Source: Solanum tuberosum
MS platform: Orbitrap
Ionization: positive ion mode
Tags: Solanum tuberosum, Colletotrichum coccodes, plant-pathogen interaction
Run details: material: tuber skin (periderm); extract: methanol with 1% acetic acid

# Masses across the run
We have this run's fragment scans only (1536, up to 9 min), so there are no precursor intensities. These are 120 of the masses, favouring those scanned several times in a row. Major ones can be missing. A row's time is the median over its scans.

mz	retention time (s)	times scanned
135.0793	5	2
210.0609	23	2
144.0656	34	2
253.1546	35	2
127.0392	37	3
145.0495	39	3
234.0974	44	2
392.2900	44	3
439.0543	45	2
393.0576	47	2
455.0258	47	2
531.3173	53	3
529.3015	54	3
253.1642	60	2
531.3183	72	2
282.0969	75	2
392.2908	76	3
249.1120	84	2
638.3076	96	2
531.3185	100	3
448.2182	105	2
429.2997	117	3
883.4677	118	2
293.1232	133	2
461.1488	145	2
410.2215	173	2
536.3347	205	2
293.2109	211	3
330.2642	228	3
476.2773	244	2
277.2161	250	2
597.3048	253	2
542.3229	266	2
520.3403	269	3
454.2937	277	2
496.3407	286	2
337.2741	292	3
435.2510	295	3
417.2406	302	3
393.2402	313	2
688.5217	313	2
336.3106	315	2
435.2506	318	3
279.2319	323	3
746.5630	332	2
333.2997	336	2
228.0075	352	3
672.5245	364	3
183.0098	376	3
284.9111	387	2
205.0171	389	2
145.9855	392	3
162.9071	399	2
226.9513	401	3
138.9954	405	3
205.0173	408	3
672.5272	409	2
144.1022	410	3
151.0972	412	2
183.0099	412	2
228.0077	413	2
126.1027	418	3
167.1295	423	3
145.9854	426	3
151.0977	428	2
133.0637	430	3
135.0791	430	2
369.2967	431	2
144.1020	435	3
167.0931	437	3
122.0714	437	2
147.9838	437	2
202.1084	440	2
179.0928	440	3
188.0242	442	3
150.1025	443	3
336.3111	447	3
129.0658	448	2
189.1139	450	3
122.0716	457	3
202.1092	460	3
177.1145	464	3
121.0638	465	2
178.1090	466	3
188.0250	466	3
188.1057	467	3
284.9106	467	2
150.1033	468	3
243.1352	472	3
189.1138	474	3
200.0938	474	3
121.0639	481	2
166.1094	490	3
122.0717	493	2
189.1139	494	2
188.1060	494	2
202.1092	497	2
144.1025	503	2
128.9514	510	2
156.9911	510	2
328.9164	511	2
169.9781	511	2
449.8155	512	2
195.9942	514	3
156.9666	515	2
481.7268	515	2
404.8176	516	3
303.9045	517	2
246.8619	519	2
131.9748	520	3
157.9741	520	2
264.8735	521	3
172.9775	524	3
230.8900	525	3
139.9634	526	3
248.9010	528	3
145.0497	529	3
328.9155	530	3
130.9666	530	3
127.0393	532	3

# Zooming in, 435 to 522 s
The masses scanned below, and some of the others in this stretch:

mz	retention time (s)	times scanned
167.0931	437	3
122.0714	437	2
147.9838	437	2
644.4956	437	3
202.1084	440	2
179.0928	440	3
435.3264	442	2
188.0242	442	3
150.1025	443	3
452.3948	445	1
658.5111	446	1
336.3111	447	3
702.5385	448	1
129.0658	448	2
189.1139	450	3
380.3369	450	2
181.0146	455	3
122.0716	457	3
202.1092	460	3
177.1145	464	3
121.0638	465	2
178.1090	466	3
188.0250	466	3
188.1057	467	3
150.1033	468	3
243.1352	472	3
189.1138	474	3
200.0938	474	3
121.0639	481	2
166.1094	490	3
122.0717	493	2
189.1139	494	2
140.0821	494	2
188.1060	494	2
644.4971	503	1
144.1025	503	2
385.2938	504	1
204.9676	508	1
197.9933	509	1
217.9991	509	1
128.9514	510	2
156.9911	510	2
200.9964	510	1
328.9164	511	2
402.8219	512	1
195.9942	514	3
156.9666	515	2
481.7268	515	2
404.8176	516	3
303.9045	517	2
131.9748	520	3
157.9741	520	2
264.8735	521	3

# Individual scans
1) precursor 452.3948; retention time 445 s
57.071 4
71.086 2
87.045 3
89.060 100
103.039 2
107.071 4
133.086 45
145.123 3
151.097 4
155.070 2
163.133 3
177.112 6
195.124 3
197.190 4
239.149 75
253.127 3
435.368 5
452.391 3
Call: Likely CCCCCCCCCCCCCCOCCOCCOCCOCCOCCO or a close isomer (C24H50O6, [M+NH4]+). Estimated probability 0.75. Class: Organooxygen compounds.
Peak formulas, by exact mass:
m/z 57.071 C4H9+
m/z 107.071 C4H11O3+
m/z 197.190 C13H25O+
m/z 239.149 C10H23O6+
m/z 435.368 C24H51O6+ (NH3 lost)
m/z 452.391 C24H54NO6+ precursor

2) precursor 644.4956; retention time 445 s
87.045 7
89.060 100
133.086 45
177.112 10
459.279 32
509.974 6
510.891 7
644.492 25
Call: Ion C32H70NO11+, likely [M+NH4]+ of C32H66O11; structure open. Estimated probability 0.89. Class: Organooxygen compounds.
Structure candidates for C32H66O11 [M+NH4]+, most likely first:
CCCCCCCCCCCCOCCOCCOCCOCCOCCOCCOCCOCCOCCOCCO, p=0.37
CC(C)CC(C)CC(CC(C)C)OCCOCCOCCOCCOCCOCCOCCOCCOCCOCCO, p=0.06
CCCCCCCCCCC(C)OCCOCCOCCOCCOCCOCCOCCOCCOCCOCCO (in silico), p=0.04
other, p=0.53
Peak formulas, by exact mass:
m/z 87.045 C4H7O2+
m/z 89.060 C4H9O2+
m/z 133.086 C6H13O3+
m/z 177.112 C8H17O4+
m/z 459.279 C20H43O11+ (C12H27N lost)
m/z 644.492 C32H70NO11+ precursor

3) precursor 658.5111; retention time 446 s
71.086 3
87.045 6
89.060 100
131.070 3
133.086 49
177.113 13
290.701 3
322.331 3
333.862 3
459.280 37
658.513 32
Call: Ion C33H72NO11+, likely [M+NH4]+ of C33H68O11; structure open. Estimated probability 0.78. Class: Organooxygen compounds.
Structure candidates for C33H68O11 [M+NH4]+, most likely first:
C13-Alcohol-10-ethoxylate, CCCCCCCCCCCCCOCCOCCOCCOCCOCCOCCOCCOCCOCCOCCO, p=0.23
CCCCCCCCCCCC(C)OCCOCCOCCOCCOCCOCCOCCOCCOCCOCCO, p=0.20
CC(C)CCCCCCCCCCOCCOCCOCCOCCOCCOCCOCCOCCOCCOCCO, p=0.05
other, p=0.52
Peak formulas, by exact mass:
m/z 87.045 C4H7O2+
m/z 89.060 C4H9O2+
m/z 133.086 C6H13O3+
m/z 177.113 C8H17O4+
m/z 459.280 C20H43O11+ (C13H29N lost)
m/z 658.513 C33H72NO11+ precursor

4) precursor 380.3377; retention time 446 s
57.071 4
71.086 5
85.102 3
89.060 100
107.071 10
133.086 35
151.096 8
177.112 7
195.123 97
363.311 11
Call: [M+NH4]+ of C20H42O5; a weak lead is 3,6,9,12-Tetraoxatetracosan-1-ol, CCCCCCCCCCCCOCCOCCOCCOCCO or something close to it. Estimated probability 0.69. Class: Organooxygen compounds.
Peak formulas, by exact mass:
m/z 71.086 C5H11+
m/z 107.071 C4H11O3+
m/z 151.096 C6H15O4+
m/z 195.123 C8H19O5+ (C12H27N lost)
m/z 363.311 C20H43O5+ (NH3 lost)

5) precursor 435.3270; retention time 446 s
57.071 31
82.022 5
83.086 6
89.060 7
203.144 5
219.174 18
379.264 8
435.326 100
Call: Ion formula probably C30H43O2+. A better scan would help confirm this. Estimated probability 0.86.
Peak formulas, by exact mass:
m/z 57.071 C4H9+
m/z 83.086 C6H11+
m/z 203.144 C14H19O+
m/z 219.174 C15H23O+
m/z 379.264 C26H35O2+ (C4H8 lost)
m/z 435.326 C30H43O2+ precursor

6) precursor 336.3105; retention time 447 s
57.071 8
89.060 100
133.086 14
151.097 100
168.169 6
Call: [M+NH4]+ of C18H38O4; a weak lead is Triethylene Glycol Monododecyl Ether, CCCCCCCCCCCCOCCOCCOCCO or something close to it. Estimated probability 0.67. Class: Organooxygen compounds.
Peak formulas, by exact mass:
m/z 57.071 C4H9+
m/z 151.097 C6H15O4+ (C12H27N lost)

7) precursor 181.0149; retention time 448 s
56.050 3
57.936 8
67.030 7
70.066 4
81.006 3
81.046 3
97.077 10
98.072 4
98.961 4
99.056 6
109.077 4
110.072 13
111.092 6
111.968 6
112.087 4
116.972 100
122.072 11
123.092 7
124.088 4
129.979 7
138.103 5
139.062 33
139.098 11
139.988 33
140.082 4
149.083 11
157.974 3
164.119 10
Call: Reads as nickel adduct ion (NiC6H9N3+). Estimated probability 0.63.

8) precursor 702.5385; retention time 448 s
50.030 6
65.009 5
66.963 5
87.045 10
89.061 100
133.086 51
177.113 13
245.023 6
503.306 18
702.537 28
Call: Ion C35H76NO12+, likely [M+NH4]+ of C35H72O12; structure open. Estimated probability 0.86. Class: Organooxygen compounds.
Structure candidates for C35H72O12 [M+NH4]+, most likely first:
CCCCCCCCCCCCCOCCOCCOCCOCCOCCOCCOCCOCCOCCOCCOCCO, p=0.46
CC(C)CCCCCCCCCCOCCOCCOCCOCCOCCOCCOCCOCCOCCOCCOCCO, p=0.04
other, p=0.50
Peak formulas, by exact mass:
m/z 87.045 C4H7O2+
m/z 89.061 C4H9O2+
m/z 133.086 C6H13O3+
m/z 177.113 C8H17O4+
m/z 503.306 C22H47O12+ (C13H29N lost)
m/z 702.537 C35H76NO12+ precursor

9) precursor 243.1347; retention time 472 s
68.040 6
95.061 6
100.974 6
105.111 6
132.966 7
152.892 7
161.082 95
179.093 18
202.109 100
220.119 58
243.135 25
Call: Ion formula probably C12H15N6+. This ion alone may not settle the call. Estimated probability 0.88.
Peak formulas, by exact mass:
m/z 95.061 C5H7N2+ (C7H8N4 lost)
m/z 161.082 C8H9N4+ (C4H6N2 lost)
m/z 202.109 C10H12N5+ (C2H3N lost)
m/z 243.135 C12H15N6+ precursor

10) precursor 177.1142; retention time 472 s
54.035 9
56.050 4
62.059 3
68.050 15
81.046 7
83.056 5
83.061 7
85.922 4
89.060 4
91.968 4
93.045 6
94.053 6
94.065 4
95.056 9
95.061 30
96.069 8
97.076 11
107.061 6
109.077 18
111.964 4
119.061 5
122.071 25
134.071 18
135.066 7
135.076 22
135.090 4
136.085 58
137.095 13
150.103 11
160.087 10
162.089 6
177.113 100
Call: Composition C9H13N4+; not identified further. Estimated probability 0.92.
Peak formulas, by exact mass:
m/z 54.035 C3H4N+ (C6H9N3 lost)
m/z 56.050 C3H6N+ (C6H7N3 lost)
m/z 68.050 C4H6N+ (C5H7N3 lost)
m/z 81.046 C4H5N2+ (C5H8N2 lost)
m/z 83.061 C4H7N2+ (C5H6N2 lost)
m/z 93.045 C5H5N2+ (C4H8N2 lost)
m/z 94.053 C5H6N2+•
m/z 94.065 C6H8N+ (C3H5N3 lost)
m/z 95.061 C5H7N2+ (C4H6N2 lost)
m/z 97.076 C5H9N2+ (C4H4N2 lost)
m/z 107.061 C6H7N2+ (C3H6N2 lost)
m/z 109.077 C6H9N2+ (C3H4N2 lost)
m/z 119.061 C7H7N2+ (C2H6N2 lost)
m/z 122.071 C6H8N3+ (C3H5N lost)
m/z 134.071 C7H8N3+ (C2H5N lost)
m/z 135.066 C6H7N4+ (C3H6 lost)
m/z 137.095 C7H11N3+•
m/z 150.103 C8H12N3+ (HCN lost)
m/z 160.087 C9H10N3+ (NH3 lost)
m/z 177.113 C9H13N4+ precursor

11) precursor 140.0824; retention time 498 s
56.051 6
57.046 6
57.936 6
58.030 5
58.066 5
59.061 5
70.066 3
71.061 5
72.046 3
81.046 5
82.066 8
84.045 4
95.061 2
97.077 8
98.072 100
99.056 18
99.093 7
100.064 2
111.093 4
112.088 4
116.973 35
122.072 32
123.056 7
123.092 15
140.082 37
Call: Ion C6H10N3O+, likely [M+H]+ of C6H9N3O; structure open. Estimated probability 0.84.
Peak formulas, by exact mass:
m/z 56.051 C3H6N+ (C3H4N2O lost)
m/z 57.046 C2H5N2+ (C4H5NO lost)
m/z 58.066 C3H8N+ (C3H2N2O lost)
m/z 59.061 C2H7N2+ (C4H3NO lost)
m/z 71.061 C3H7N2+ (C3H3NO lost)
m/z 81.046 C4H5N2+ (C2H5NO lost)
m/z 82.066 C5H8N+ (CH2N2O lost)
m/z 97.077 C5H9N2+ (HNCO lost)
m/z 98.072 C4H8N3+ (C2H2O lost)
m/z 99.056 C4H7N2O+ (C2H3N lost)
m/z 112.088 C5H10N3+ (CO lost)
m/z 122.072 C6H8N3+ (H2O lost)
m/z 123.056 C6H7N2O+ (NH3 lost)
m/z 140.082 C6H10N3O+ precursor

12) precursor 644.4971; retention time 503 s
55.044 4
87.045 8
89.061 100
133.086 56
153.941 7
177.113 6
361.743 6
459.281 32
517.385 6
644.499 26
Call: Ion C32H70NO11+, likely [M+NH4]+ of C32H66O11; structure open. Estimated probability 0.89. Class: Organooxygen compounds.
Structure candidates for C32H66O11 [M+NH4]+, most likely first:
CCCCCCCCCCCCOCCOCCOCCOCCOCCOCCOCCOCCOCCOCCO, p=0.37
CC(C)CC(C)CC(CC(C)C)OCCOCCOCCOCCOCCOCCOCCOCCOCCOCCO, p=0.06
CCCCCCCCCCC(C)OCCOCCOCCOCCOCCOCCOCCOCCOCCOCCO (in silico), p=0.04
other, p=0.53
Peak formulas, by exact mass:
m/z 87.045 C4H7O2+
m/z 89.061 C4H9O2+
m/z 133.086 C6H13O3+
m/z 177.113 C8H17O4+
m/z 459.281 C20H43O11+ (C12H27N lost)
m/z 644.499 C32H70NO11+ precursor

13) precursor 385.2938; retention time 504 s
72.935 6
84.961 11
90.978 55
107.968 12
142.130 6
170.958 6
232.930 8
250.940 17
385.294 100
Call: Composition C20H42NaO5+; not identified further. This ion alone may not settle the call.

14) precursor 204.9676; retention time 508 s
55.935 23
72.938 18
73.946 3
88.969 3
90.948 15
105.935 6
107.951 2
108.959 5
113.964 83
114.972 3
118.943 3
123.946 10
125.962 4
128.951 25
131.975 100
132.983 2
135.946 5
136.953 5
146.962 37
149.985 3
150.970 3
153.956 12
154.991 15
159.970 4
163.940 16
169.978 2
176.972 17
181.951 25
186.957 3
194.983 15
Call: Likely inorganic or metal-containing ion. Estimated probability 0.80.

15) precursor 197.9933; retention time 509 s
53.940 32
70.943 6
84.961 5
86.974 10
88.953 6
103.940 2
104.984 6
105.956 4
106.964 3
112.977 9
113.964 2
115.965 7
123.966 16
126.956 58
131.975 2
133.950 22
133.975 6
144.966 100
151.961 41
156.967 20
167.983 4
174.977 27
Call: Likely inorganic or metal-containing ion. Estimated probability 0.80.

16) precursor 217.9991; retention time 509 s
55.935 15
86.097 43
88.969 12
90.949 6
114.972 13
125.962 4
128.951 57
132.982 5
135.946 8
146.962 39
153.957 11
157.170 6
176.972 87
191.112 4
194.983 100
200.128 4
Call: Likely inorganic or metal-containing ion. Estimated probability 0.80.

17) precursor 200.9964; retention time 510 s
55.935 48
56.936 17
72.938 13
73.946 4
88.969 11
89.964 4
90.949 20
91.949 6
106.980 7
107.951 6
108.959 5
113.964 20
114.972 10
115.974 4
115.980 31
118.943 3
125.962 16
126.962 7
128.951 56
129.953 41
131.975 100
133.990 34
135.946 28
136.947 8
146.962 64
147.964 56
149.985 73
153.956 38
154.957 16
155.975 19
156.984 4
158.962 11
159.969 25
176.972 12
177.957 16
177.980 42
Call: Likely inorganic or metal-containing ion. Estimated probability 0.80.

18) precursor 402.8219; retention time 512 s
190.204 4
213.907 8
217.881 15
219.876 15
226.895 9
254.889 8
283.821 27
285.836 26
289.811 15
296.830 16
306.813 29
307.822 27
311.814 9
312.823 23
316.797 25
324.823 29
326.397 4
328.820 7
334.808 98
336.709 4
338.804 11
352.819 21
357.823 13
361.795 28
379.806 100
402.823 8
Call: Likely inorganic or metal-containing ion. Estimated probability 0.80.

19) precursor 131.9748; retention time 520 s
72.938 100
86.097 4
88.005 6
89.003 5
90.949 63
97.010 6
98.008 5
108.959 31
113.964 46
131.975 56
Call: Reads as iron adduct ion (FeC2H6NO2+). Estimated probability 0.97.

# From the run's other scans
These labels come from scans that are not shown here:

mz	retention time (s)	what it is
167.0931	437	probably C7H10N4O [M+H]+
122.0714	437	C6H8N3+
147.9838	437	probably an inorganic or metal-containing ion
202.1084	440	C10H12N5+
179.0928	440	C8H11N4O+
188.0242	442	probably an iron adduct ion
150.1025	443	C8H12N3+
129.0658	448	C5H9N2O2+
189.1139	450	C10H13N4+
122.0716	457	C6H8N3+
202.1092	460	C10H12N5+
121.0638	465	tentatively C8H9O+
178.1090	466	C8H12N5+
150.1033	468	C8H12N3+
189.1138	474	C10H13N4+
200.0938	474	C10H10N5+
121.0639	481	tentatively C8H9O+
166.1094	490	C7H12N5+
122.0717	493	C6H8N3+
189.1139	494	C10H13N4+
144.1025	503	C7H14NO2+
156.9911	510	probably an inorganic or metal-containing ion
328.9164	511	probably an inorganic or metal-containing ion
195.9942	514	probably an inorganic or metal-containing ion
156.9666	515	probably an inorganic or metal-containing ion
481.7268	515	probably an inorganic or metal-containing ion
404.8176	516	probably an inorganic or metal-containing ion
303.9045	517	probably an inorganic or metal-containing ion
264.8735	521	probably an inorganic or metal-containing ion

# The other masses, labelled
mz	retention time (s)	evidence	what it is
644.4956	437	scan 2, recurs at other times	probably C32H66O11 [M+NH4]+ (perhaps background, or a peak's tail)
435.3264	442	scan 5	tentatively C30H43O2+
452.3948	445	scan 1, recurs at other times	likely CCCCCCCCCCCCCCOCCOCCOCCOCCOCCO or an isomer, C24H50O6 [M+NH4]+, usually a lab contaminant (perhaps background, or a peak's tail)
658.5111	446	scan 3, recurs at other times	probably C33H68O11 [M+NH4]+ (perhaps background, or a peak's tail)
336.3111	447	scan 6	tentatively Triethylene Glycol Monododecyl Ether or an isomer, C18H38O4 [M+NH4]+, usually a lab contaminant
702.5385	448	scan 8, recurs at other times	probably C35H72O12 [M+NH4]+ (perhaps background, or a peak's tail)
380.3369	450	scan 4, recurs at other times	tentatively 3,6,9,12-Tetraoxatetracosan-1-ol or an isomer, C20H42O5 [M+NH4]+, usually a lab contaminant (perhaps background, or a peak's tail)
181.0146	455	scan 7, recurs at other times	probably a nickel adduct ion (perhaps background, or a peak's tail)
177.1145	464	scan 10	C9H13N4+
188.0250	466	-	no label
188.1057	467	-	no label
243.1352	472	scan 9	tentatively C12H15N6+
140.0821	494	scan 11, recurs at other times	probably C6H9N3O [M+H]+ (perhaps background, or a peak's tail)
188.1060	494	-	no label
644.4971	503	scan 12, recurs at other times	probably C32H66O11 [M+NH4]+ (perhaps background, or a peak's tail)
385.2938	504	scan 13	probably C20H42NaO5+
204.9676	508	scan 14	probably an inorganic or metal-containing ion
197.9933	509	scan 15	probably an inorganic or metal-containing ion
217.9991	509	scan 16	probably an inorganic or metal-containing ion
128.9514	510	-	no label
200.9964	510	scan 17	probably an inorganic or metal-containing ion
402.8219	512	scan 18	probably an inorganic or metal-containing ion
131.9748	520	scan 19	probably an iron adduct ion
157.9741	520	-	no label